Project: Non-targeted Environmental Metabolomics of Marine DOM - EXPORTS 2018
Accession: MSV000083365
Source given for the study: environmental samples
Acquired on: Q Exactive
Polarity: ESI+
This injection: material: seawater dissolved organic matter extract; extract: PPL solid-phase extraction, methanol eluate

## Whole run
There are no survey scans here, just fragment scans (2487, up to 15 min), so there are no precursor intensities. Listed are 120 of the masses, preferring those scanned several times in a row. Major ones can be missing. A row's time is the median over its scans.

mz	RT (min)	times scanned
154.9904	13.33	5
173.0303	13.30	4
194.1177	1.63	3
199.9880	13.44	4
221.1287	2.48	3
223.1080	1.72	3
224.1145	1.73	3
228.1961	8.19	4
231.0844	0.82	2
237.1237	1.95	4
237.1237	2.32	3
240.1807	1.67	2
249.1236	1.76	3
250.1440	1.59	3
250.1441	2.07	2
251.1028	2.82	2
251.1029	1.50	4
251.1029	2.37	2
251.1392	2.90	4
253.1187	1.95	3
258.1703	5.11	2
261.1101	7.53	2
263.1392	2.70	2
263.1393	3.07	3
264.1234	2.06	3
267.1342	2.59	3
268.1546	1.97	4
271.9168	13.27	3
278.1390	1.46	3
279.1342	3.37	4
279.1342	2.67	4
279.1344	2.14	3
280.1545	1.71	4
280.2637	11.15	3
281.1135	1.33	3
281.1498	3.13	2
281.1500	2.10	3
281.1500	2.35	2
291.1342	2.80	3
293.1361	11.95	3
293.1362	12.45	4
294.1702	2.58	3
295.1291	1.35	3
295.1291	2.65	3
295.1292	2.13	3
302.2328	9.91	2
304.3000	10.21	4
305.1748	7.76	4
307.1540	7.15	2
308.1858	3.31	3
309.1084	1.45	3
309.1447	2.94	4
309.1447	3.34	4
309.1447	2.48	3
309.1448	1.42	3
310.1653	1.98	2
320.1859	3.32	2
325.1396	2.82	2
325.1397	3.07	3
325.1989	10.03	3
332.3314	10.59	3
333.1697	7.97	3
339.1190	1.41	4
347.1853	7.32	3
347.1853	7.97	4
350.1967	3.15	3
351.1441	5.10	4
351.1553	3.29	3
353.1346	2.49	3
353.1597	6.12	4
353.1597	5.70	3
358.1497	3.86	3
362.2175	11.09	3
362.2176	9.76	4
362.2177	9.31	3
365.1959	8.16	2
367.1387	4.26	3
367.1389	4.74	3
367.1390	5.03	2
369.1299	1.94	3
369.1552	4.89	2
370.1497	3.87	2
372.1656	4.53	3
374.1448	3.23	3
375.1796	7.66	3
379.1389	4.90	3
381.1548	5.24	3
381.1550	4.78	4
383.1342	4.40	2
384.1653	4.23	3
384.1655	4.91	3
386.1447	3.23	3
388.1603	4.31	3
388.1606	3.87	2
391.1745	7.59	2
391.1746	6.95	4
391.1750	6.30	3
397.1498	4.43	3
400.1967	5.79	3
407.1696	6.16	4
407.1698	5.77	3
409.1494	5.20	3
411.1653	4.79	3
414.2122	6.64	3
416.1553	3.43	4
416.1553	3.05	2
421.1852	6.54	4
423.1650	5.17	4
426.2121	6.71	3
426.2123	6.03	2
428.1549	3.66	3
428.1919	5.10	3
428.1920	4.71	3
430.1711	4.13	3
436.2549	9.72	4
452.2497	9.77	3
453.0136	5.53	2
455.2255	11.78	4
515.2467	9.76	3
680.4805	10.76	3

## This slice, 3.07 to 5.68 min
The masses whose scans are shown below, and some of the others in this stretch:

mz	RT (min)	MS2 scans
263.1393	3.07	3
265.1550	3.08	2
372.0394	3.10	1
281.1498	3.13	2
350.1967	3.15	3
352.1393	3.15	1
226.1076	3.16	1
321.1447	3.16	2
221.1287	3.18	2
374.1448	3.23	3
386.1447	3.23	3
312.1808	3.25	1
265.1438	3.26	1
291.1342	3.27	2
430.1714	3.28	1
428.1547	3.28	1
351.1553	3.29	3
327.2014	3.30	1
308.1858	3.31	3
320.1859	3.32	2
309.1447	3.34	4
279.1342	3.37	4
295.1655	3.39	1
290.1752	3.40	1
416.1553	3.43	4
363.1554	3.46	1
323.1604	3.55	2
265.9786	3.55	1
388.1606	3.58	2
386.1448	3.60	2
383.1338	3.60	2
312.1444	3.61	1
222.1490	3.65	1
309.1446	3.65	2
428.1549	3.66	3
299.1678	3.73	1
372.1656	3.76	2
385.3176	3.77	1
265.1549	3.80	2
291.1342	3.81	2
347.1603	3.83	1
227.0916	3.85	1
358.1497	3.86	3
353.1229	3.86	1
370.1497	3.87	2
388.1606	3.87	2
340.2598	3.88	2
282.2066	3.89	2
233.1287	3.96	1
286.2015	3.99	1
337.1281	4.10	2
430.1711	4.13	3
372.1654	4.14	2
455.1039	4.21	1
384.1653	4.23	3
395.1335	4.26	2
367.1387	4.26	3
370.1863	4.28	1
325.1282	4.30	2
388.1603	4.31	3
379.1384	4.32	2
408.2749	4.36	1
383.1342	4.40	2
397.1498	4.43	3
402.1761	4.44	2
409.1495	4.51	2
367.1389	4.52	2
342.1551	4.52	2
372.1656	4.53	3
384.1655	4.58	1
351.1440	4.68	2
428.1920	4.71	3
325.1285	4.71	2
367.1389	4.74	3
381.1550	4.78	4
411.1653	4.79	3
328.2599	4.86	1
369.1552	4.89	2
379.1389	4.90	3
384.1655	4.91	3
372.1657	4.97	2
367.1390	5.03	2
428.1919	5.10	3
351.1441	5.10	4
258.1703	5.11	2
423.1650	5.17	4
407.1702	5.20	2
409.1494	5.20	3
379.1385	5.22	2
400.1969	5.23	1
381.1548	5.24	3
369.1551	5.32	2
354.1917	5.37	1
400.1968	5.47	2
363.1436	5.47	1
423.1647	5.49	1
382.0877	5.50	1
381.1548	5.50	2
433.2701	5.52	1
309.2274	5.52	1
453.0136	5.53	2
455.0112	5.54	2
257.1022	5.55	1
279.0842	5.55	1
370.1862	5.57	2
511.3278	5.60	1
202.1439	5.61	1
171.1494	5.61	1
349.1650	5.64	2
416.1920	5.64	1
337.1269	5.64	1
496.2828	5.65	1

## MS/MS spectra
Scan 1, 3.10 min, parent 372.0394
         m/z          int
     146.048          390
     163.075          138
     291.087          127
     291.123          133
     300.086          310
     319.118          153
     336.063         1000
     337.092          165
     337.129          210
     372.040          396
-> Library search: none. No confident formula. Losses from the precursor: HCl to 336.063.

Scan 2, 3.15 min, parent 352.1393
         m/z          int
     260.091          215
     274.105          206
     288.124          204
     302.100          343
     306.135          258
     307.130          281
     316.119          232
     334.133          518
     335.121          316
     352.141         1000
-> Ion C17H22NO7+, likely [M+H]+ of C17H21NO7; structure open.

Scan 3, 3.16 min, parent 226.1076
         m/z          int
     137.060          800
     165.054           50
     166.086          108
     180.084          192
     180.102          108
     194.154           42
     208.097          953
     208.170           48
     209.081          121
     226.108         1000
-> Ion C11H16NO4+, likely [M+H]+ of C11H15NO4; structure open. Confidence 0.88.
Fragment ions: 137.060 C8H9O2+; 165.054 C9H9O3+; 166.086 C9H12NO2+; 180.102 C10H14NO2+; 208.097 C11H14NO3+; 209.081 C11H13O4+; 226.108 precursor

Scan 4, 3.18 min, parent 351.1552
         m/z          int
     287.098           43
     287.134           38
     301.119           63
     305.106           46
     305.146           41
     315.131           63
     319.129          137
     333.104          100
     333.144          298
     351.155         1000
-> Best ion formula, uncertain: C17H23N2O6+. Confidence 0.85.
Fragment ions: 301.119 C16H17N2O4+; 319.129 C16H19N2O5+; 333.144 C17H21N2O5+; 351.155 precursor

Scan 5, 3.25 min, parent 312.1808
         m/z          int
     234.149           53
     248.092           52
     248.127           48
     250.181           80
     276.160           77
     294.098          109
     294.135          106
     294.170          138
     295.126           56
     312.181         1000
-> Best ion formula, uncertain: C16H26NO5+. Confidence 0.86.
Fragment ions: 234.149 C14H20NO2+; 250.181 C15H24NO2+; 276.160 C16H22NO3+; 294.170 C16H24NO4+; 312.181 precursor

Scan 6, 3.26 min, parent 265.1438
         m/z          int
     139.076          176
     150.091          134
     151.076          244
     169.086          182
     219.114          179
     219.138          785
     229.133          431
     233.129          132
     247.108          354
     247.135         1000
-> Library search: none. No confident formula. Losses from the precursor: CH2O2 to 219.138. Low-mass fragments fit 151.076 C9H11O2+, 139.076 C8H11O2+.

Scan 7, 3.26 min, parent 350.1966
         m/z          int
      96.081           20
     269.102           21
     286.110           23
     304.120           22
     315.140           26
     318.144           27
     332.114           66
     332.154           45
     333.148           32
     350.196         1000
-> Best ion formula, uncertain: C19H28NO5+. This scan alone may not settle the call.

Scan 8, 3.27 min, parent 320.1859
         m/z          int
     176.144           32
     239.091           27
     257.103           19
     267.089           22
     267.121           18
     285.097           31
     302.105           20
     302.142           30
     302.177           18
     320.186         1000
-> Best ion formula, uncertain: C18H26NO4+. This scan alone may not settle the call.

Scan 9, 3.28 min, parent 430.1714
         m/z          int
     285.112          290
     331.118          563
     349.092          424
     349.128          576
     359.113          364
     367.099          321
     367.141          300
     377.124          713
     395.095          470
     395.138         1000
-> Ion C19H28NO10+, likely [M+NH4]+ of C19H24O10; structure open. Confidence 0.96.
Fragment ions: 285.112 C17H17O4+; 331.118 C18H19O6+; 349.092 C17H17O8+; 349.128 C18H21O7+; 359.113 C19H19O7+; 377.124 C19H21O8+

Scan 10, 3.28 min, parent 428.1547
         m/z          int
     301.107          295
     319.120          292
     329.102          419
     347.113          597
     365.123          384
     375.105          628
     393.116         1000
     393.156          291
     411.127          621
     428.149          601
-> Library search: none. No confident formula.

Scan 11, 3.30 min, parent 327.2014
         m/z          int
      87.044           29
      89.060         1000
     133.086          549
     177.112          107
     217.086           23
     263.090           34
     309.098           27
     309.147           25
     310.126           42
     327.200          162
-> Likely heptaethylene glycol, OCCOCCOCCOCCOCCOCCOCCO or a close isomer (C14H30O8, [M+H]+). Confidence 0.70.
Chance of each structure for C14H30O8 [M+H]+: heptaethylene glycol, OCCOCCOCCOCCOCCOCCOCCO, p=0.14; not listed, p=0.86
Fragment ions: 89.060 C4H9O2+; 133.086 C6H13O3+; 177.112 C8H17O4+; 327.200 precursor

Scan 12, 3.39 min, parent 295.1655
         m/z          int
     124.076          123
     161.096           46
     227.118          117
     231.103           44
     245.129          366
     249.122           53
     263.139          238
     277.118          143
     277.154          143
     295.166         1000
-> Composition C15H23N2O4+; not identified further. Confidence 0.99.
Fragment ions: 124.076 C7H10NO+; 161.096 C11H13O+; 227.118 C14H15N2O+; 231.103 C14H15O3+; 245.129 C14H17N2O2+; 263.139 C14H19N2O3+; 277.154 C15H21N2O3+; 295.166 precursor

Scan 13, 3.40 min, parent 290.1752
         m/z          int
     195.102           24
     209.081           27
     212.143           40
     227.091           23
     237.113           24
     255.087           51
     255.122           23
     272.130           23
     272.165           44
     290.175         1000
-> Likely calcium adduct ion: CaC11H28N3O3+. Confidence 0.52.

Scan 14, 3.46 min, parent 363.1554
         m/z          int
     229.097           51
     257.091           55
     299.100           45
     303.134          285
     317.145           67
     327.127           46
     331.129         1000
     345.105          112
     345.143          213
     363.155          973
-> Ion C18H23N2O6+, likely [M+H]+ of C18H22N2O6; structure open. Confidence 0.91.
Fragment ions: 229.097 C13H13N2O2+; 257.091 C14H13N2O3+; 303.134 C16H19N2O4+; 331.129 C17H19N2O5+; 363.155 precursor

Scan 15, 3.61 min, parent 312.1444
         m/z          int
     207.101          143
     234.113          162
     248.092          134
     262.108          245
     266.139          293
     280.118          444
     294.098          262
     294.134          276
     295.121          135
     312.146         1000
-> Ion C15H22NO6+, likely [M+H]+ of C15H21NO6; structure open. Confidence 0.78.
Fragment ions: 207.101 C12H15O3+; 234.113 C13H16NO3+; 248.092 C13H14NO4+; 262.108 C14H16NO4+; 266.139 C14H20NO4+; 280.118 C14H18NO5+; 294.134 C15H20NO5+; 312.146 precursor

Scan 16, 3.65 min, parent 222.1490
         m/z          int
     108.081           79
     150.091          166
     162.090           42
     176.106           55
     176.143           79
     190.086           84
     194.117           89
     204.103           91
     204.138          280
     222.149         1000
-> Composition C13H20NO2+; not identified further. Confidence 1.00.
Fragment ions: 108.081 C7H10N+; 150.091 C9H12NO+; 176.106 C11H14NO+; 176.143 C12H18N+; 194.117 C11H16NO2+; 204.138 C13H18NO+; 222.149 precursor

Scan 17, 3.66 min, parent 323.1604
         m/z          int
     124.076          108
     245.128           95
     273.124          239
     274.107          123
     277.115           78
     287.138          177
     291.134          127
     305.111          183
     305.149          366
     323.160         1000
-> Composition C16H23N2O5+; not identified further. Confidence 0.98.
Fragment ions: 124.076 C7H10NO+; 245.128 C14H17N2O2+; 273.124 C15H17N2O3+; 274.107 C15H16NO4+; 291.134 C15H19N2O4+; 305.149 C16H21N2O4+; 323.160 precursor

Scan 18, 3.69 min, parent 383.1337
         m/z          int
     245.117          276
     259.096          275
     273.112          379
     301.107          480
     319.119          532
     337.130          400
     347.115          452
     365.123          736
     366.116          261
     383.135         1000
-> Ion C18H23O9+, likely [M+H]+ of C18H22O9; structure open. Confidence 0.92.
Fragment ions: 245.117 C15H17O3+; 259.096 C15H15O4+; 273.112 C16H17O4+; 301.107 C17H17O5+; 365.123 C18H21O8+; 383.135 precursor

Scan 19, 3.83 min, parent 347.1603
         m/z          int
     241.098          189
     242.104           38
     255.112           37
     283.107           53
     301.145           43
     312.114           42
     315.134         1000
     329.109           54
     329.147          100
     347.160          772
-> Ion C18H23N2O5+, likely [M+H]+ of C18H22N2O5; structure open. Confidence 0.92.
Fragment ions: 241.098 C14H13N2O2+; 315.134 C17H19N2O4+; 347.160 precursor

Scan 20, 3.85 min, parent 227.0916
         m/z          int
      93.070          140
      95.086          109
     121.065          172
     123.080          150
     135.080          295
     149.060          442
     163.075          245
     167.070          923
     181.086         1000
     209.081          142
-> Level 3: related to the [M+H]+ ion of Hydroxyphenyllactic acid, O=C(O)C(O)Cc1ccc(O)cc1, with +C2H4O (+44.0262 Da). Formula C11H14O5, [M+H]+. Treat the relationship as a lead only.
Fragment ions: 93.070 C7H9+; 95.086 C7H11+; 135.080 C9H11O+; 149.060 C9H9O2+; 163.075 C10H11O2+; 167.070 C9H11O3+; 181.086 C10H13O3+; 209.081 C11H13O4+

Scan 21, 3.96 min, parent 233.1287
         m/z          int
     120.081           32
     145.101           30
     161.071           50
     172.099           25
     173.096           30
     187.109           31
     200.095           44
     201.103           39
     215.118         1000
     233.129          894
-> Ion C13H17N2O2+, likely [M+H]+ of C13H16N2O2; structure open. Confidence 0.73.
Fragment ions: 161.071 C9H9N2O+; 215.118 C13H15N2O+; 233.129 precursor

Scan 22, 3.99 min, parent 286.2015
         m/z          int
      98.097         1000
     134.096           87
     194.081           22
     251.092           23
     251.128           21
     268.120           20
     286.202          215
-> Composition C15H28NO4+; not identified further. Confidence 0.98.
Fragment ions: 98.097 C6H12N+; 134.096 C9H12N+; 286.202 precursor

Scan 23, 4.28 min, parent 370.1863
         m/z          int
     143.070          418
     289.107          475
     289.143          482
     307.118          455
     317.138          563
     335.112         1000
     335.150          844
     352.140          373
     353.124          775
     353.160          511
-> Ion C18H28NO7+, likely [M+NH4]+ of C18H24O7; structure open. Confidence 0.98.
Fragment ions: 143.070 C7H11O3+; 289.107 C16H17O5+; 289.143 C17H21O4+; 307.118 C16H19O6+; 317.138 C18H21O5+; 335.150 C18H23O6+; 353.160 C18H25O7+

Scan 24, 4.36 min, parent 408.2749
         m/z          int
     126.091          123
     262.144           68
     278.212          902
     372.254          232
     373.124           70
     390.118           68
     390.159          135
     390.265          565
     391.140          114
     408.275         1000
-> Composition C23H38NO5+; not identified further. Confidence 0.91.
Fragment ions: 126.091 C7H12NO+; 262.144 C15H20NO3+; 278.212 C17H28NO2+; 372.254 C23H34NO3+; 390.265 C23H36NO4+; 408.275 precursor

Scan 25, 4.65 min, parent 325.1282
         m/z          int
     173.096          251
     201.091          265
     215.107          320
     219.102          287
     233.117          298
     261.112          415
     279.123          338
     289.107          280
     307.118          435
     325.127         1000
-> Composition C16H21O7+; not identified further. Confidence 1.00.
Fragment ions: 173.096 C12H13O+; 201.091 C13H13O2+; 215.107 C14H15O2+; 219.102 C13H15O3+; 233.117 C14H17O3+; 261.112 C15H17O4+; 279.123 C15H19O5+; 289.107 C16H17O5+; 307.118 C16H19O6+; 325.127 precursor

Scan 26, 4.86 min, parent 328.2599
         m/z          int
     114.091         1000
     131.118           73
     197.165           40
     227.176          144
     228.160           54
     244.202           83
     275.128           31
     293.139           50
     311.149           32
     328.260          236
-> Ion C17H34N3O3+, likely [M+H]+ of C17H33N3O3; structure open. Confidence 0.93. Likely class: Fatty Acyls.
Fragment ions: 114.091 C6H12NO+; 131.118 C6H15N2O+; 227.176 C12H23N2O2+; 228.160 C12H22NO3+; 244.202 C12H26N3O2+; 328.260 precursor

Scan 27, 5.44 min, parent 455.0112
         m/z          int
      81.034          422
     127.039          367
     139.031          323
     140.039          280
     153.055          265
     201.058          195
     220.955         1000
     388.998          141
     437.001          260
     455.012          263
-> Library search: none. No confident formula. Losses from the precursor: H2O to 437.001. Low-mass fragments fit 153.055 C8H9O3+, 127.039 C6H7O3+, 81.034 C5H5O+.

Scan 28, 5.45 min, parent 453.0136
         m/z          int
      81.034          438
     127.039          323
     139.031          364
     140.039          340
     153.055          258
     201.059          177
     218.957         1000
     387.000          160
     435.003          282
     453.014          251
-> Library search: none. No confident formula. Losses from the precursor: H2O to 435.003. Low-mass fragments fit 153.055 C8H9O3+, 127.039 C6H7O3+, 81.034 C5H5O+.

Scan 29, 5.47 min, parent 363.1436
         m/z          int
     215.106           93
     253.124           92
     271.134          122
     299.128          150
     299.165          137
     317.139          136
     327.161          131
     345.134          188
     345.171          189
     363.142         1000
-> Ion C19H23O7+, likely [M+H]+ of C19H22O7; structure open. Confidence 0.89.
Fragment ions: 253.124 C17H17O2+; 271.134 C17H19O3+; 299.128 C18H19O4+; 317.139 C18H21O5+; 345.134 C19H21O6+; 363.142 precursor

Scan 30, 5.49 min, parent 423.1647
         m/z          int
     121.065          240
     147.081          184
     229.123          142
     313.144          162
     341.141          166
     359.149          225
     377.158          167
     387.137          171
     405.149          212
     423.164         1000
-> Best ion formula, uncertain: C21H27O9+. Confidence 0.53.
Fragment ions: 121.065 C8H9O+; 147.081 C10H11O+; 229.123 C15H17O2+; 313.144 C19H21O4+; 359.149 C20H23O6+; 423.164 precursor

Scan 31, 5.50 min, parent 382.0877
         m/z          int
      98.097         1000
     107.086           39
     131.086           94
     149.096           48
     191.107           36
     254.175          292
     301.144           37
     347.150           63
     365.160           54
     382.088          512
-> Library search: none. Ranked ion formulas (unconfirmed): C18H21ClNO4S+ 0.14. Low-mass fragments fit 131.086 C10H11+, 98.097 C6H12N+.

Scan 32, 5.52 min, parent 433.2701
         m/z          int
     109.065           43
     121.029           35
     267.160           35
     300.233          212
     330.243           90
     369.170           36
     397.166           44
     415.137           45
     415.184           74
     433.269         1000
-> Ion C24H37N2O5+, likely [M+H]+ of C24H36N2O5; structure open. Confidence 0.73.
Chance of each structure for C24H36N2O5 [M+H]+: CC12CCC(=NOCC(=O)NCC(=O)O)C=C1CCC1C2CCC2(C)C1CCC2(C)O, p=0.34; not listed, p=0.66
Fragment ions: 109.065 C7H9O+; 121.029 C7H5O2+; 267.160 C15H23O4+; 300.233 C20H30NO+; 330.243 C21H32NO2+; 433.269 precursor

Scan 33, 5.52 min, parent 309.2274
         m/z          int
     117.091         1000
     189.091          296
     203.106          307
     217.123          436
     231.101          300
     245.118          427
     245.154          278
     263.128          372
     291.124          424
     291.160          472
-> Composition C15H33O6+; not identified further. This scan alone may not settle the call. Much of the strong signal is not assigned to this ion.

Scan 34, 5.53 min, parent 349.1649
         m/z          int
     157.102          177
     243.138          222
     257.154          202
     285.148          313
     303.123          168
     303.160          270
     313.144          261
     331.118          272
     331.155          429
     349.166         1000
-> Ion C19H25O6+, likely [M+H]+ of C19H24O6; structure open. Confidence 0.90.
Fragment ions: 157.102 C12H13+; 243.138 C16H19O2+; 257.154 C17H21O2+; 285.148 C18H21O3+; 303.123 C17H19O5+; 303.160 C18H23O4+; 313.144 C19H21O4+; 331.155 C19H23O5+; 349.166 precursor

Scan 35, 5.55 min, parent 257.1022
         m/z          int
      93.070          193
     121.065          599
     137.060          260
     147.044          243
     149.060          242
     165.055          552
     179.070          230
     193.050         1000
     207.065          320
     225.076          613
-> Ion C12H17O6+, likely [M+H]+ of C12H16O6; structure open. Confidence 0.99.
Fragment ions: 93.070 C7H9+; 121.065 C8H9O+; 137.060 C8H9O2+; 147.044 C9H7O2+; 149.060 C9H9O2+; 165.055 C9H9O3+; 179.070 C10H11O3+; 193.050 C10H9O4+; 207.065 C11H11O4+; 225.076 C11H13O5+

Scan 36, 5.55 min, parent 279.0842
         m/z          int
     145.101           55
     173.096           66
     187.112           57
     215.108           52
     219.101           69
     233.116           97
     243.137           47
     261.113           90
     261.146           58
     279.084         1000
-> Comes out with scan 35, and the two masses fit one molecule, C12H16O6, as [M+H]+ there and [M+Na]+ here. The ion is then C12H16NaO6+.

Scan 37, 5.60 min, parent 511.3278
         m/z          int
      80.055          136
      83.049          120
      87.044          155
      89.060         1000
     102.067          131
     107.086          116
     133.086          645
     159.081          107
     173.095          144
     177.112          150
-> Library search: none. No confident formula. Low-mass fragments fit 133.086 C6H13O3+, 107.086 C8H11+, 89.060 C4H9O2+, 87.044 C4H7O2+, 83.049 C5H7O+. Often a marker: 133.086 (polyethylene glycol unit), 89.060 (polyethylene glycol unit); isomers are possible.

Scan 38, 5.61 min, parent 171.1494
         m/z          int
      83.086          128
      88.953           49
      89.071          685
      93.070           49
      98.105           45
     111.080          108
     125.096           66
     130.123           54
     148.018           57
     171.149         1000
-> Ion C9H19N2O+, likely [M+H]+ of C9H18N2O; structure open. Confidence 0.86.
Chance of each structure for C9H18N2O [M+H]+: 2-amino-N-cyclohexylpropanamide, CC(N)C(=O)NC1CCCCC1, p=0.07; 2-(methylamino)-N-(1-methylcyclopentyl)acetamide, CNCC(=O)NC1(C)CCCC1, p=0.04; 1-Cyclohexyl-3-ethylurea, CCNC(=O)NC1CCCCC1, p=0.04; not listed, p=0.85
Fragment ions: 83.086 C6H11+; 89.071 C3H9N2O+; 93.070 C7H9+; 111.080 C7H11O+; 125.096 C8H13O+; 130.123 C7H16NO+; 171.149 precursor

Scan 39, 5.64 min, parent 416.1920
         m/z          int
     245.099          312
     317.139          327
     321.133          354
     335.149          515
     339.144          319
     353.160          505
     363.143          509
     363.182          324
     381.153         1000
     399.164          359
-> Ion C19H30NO9+, likely [M+NH4]+ of C19H26O9; structure open. Confidence 0.97.
Fragment ions: 317.139 C18H21O5+; 321.133 C17H21O6+; 335.149 C18H23O6+; 339.144 C17H23O7+; 353.160 C18H25O7+; 363.143 C19H23O7+; 399.164 C19H27O9+

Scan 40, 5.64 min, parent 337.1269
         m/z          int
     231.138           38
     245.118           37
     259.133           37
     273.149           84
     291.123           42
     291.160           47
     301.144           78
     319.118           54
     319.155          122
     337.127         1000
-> Composition C17H21O7+; not identified further. Confidence 0.98.
Fragment ions: 231.138 C15H19O2+; 245.118 C15H17O3+; 259.133 C16H19O3+; 291.123 C16H19O5+; 319.118 C17H19O6+; 337.127 precursor

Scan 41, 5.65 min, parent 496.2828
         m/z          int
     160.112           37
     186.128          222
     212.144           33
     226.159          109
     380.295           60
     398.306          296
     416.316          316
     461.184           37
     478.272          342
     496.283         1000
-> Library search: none. Ranked ion formulas (unconfirmed): C26H43NO6P+ 0.89. If C26H43NO6P+: fragment formulas: 478.272 C26H41NO5P+, 416.316 C26H42NO3+, 398.306 C26H40NO2+, 226.159 C16H20N+, 212.144 C15H18N+, 186.128 C13H16N+, 160.112 C11H14N+. Losses from the precursor: H2O to 478.272, HPO3 to 416.316, H3PO4 to 398.306.

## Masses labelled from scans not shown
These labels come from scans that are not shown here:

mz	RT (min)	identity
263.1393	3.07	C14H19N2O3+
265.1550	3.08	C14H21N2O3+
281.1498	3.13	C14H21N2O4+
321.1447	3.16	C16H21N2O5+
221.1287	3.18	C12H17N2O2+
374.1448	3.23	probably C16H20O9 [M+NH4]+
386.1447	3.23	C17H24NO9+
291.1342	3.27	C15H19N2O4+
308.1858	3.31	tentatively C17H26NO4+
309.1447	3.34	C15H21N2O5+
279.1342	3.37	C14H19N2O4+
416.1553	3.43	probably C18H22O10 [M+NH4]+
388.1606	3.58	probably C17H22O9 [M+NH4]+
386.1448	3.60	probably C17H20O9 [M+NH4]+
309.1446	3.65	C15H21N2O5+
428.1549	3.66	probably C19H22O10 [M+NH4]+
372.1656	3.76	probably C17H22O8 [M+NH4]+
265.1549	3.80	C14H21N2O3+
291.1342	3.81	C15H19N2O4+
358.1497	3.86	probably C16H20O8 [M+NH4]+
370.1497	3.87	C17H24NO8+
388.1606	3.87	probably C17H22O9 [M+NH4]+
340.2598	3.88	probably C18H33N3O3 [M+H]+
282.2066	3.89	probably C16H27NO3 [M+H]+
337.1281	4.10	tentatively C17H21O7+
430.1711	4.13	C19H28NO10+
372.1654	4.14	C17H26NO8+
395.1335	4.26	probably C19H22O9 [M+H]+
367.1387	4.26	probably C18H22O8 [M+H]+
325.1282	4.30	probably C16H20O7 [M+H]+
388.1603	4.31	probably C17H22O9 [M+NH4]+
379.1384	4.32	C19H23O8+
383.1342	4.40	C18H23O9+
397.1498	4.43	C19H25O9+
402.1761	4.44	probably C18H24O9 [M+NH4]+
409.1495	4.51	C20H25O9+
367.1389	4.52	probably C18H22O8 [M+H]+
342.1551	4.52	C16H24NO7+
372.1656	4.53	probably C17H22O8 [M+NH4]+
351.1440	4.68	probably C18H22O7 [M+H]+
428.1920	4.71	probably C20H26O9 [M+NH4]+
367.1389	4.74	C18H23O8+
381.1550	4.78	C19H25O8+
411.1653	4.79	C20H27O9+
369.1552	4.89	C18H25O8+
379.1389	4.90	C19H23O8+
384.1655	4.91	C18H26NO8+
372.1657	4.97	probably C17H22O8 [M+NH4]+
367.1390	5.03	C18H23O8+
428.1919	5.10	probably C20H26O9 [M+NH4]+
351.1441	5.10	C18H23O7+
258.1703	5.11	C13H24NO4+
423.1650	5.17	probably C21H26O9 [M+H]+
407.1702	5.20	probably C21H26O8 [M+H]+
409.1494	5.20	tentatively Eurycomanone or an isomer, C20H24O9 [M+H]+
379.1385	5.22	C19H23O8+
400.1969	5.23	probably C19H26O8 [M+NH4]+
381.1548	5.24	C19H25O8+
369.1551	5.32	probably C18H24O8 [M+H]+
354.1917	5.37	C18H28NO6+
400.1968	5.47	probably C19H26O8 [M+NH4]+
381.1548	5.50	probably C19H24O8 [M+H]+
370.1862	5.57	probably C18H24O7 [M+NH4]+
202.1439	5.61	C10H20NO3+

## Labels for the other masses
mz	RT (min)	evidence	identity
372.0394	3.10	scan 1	unknown
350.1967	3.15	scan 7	tentatively C19H28NO5+
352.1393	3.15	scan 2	probably C17H21NO7 [M+H]+
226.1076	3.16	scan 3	probably C11H15NO4 [M+H]+
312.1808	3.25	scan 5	tentatively C16H26NO5+
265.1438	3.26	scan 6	unknown
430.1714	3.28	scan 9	probably C19H24O10 [M+NH4]+
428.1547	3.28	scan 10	unknown
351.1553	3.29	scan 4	tentatively C17H23N2O6+
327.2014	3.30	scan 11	likely heptaethylene glycol or an isomer, C14H30O8 [M+H]+, usually a lab contaminant
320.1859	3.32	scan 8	tentatively C18H26NO4+
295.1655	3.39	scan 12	C15H23N2O4+
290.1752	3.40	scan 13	probably a calcium adduct ion
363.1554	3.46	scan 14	probably C18H22N2O6 [M+H]+
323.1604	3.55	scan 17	C16H23N2O5+
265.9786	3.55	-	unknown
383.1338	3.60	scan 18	probably C18H22O9 [M+H]+
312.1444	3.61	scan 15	probably C15H21NO6 [M+H]+
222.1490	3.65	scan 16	C13H20NO2+
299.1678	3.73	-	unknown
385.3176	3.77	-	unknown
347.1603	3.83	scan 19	probably C18H22N2O5 [M+H]+
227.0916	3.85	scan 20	probably C11H14O5 [M+H]+
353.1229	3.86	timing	probably [M+H-H2O]+ of the molecule that gives 388.1606 (C17H22O9)
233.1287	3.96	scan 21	probably C13H16N2O2 [M+H]+
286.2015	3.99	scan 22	C15H28NO4+
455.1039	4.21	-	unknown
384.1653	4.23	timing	probably [M+NH4]+ of the molecule that gives 367.1387 (C18H22O8)
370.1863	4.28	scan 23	probably C18H24O7 [M+NH4]+
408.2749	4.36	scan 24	C23H38NO5+
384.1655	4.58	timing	probably [M+NH4]+ of the molecule that gives 367.1389 (C18H22O8)
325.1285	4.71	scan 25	C16H21O7+
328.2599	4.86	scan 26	probably C17H33N3O3 [M+H]+
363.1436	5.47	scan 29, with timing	probably [M+H-H2O]+ of the molecule that gives 381.1548 (C19H24O8)
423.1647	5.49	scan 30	tentatively C21H27O9+
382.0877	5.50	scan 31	unknown
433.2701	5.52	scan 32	probably C24H36N2O5 [M+H]+
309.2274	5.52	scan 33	probably C15H33O6+ (the spectrum may be mixed)
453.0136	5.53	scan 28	unknown
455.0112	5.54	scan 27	unknown
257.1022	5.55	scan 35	probably C12H16O6 [M+H]+
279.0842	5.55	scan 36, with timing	probably [M+Na]+ of the molecule that gives 257.1022 (C12H16O6)
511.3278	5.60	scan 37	unknown
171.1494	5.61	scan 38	probably C9H18N2O [M+H]+
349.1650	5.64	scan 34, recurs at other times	probably C19H24O6 [M+H]+ (perhaps background, or a peak's tail)
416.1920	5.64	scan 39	probably C19H26O9 [M+NH4]+
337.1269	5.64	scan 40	C17H21O7+
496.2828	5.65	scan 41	unknown

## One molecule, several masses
- At 3.87 min, 2 masses probably come from one molecule, C17H22O9: 388.1606 [M+NH4]+ and 353.1229 [M+H-H2O]+.
- At 4.26 min, 2 masses probably come from one molecule, C18H22O8: 367.1387 [M+H]+ and 384.1653 [M+NH4]+.
- At 4.52 min, 2 masses probably come from one molecule, C18H22O8: 367.1389 [M+H]+ and 384.1655 [M+NH4]+.
- At 5.50 min, 2 masses probably come from one molecule, C19H24O8: 381.1548 [M+H]+ and 363.1436 [M+H-H2O]+.
- At 5.55 min, 2 masses probably come from one molecule, C12H16O6: 257.1022 [M+H]+ and 279.0842 [M+Na]+.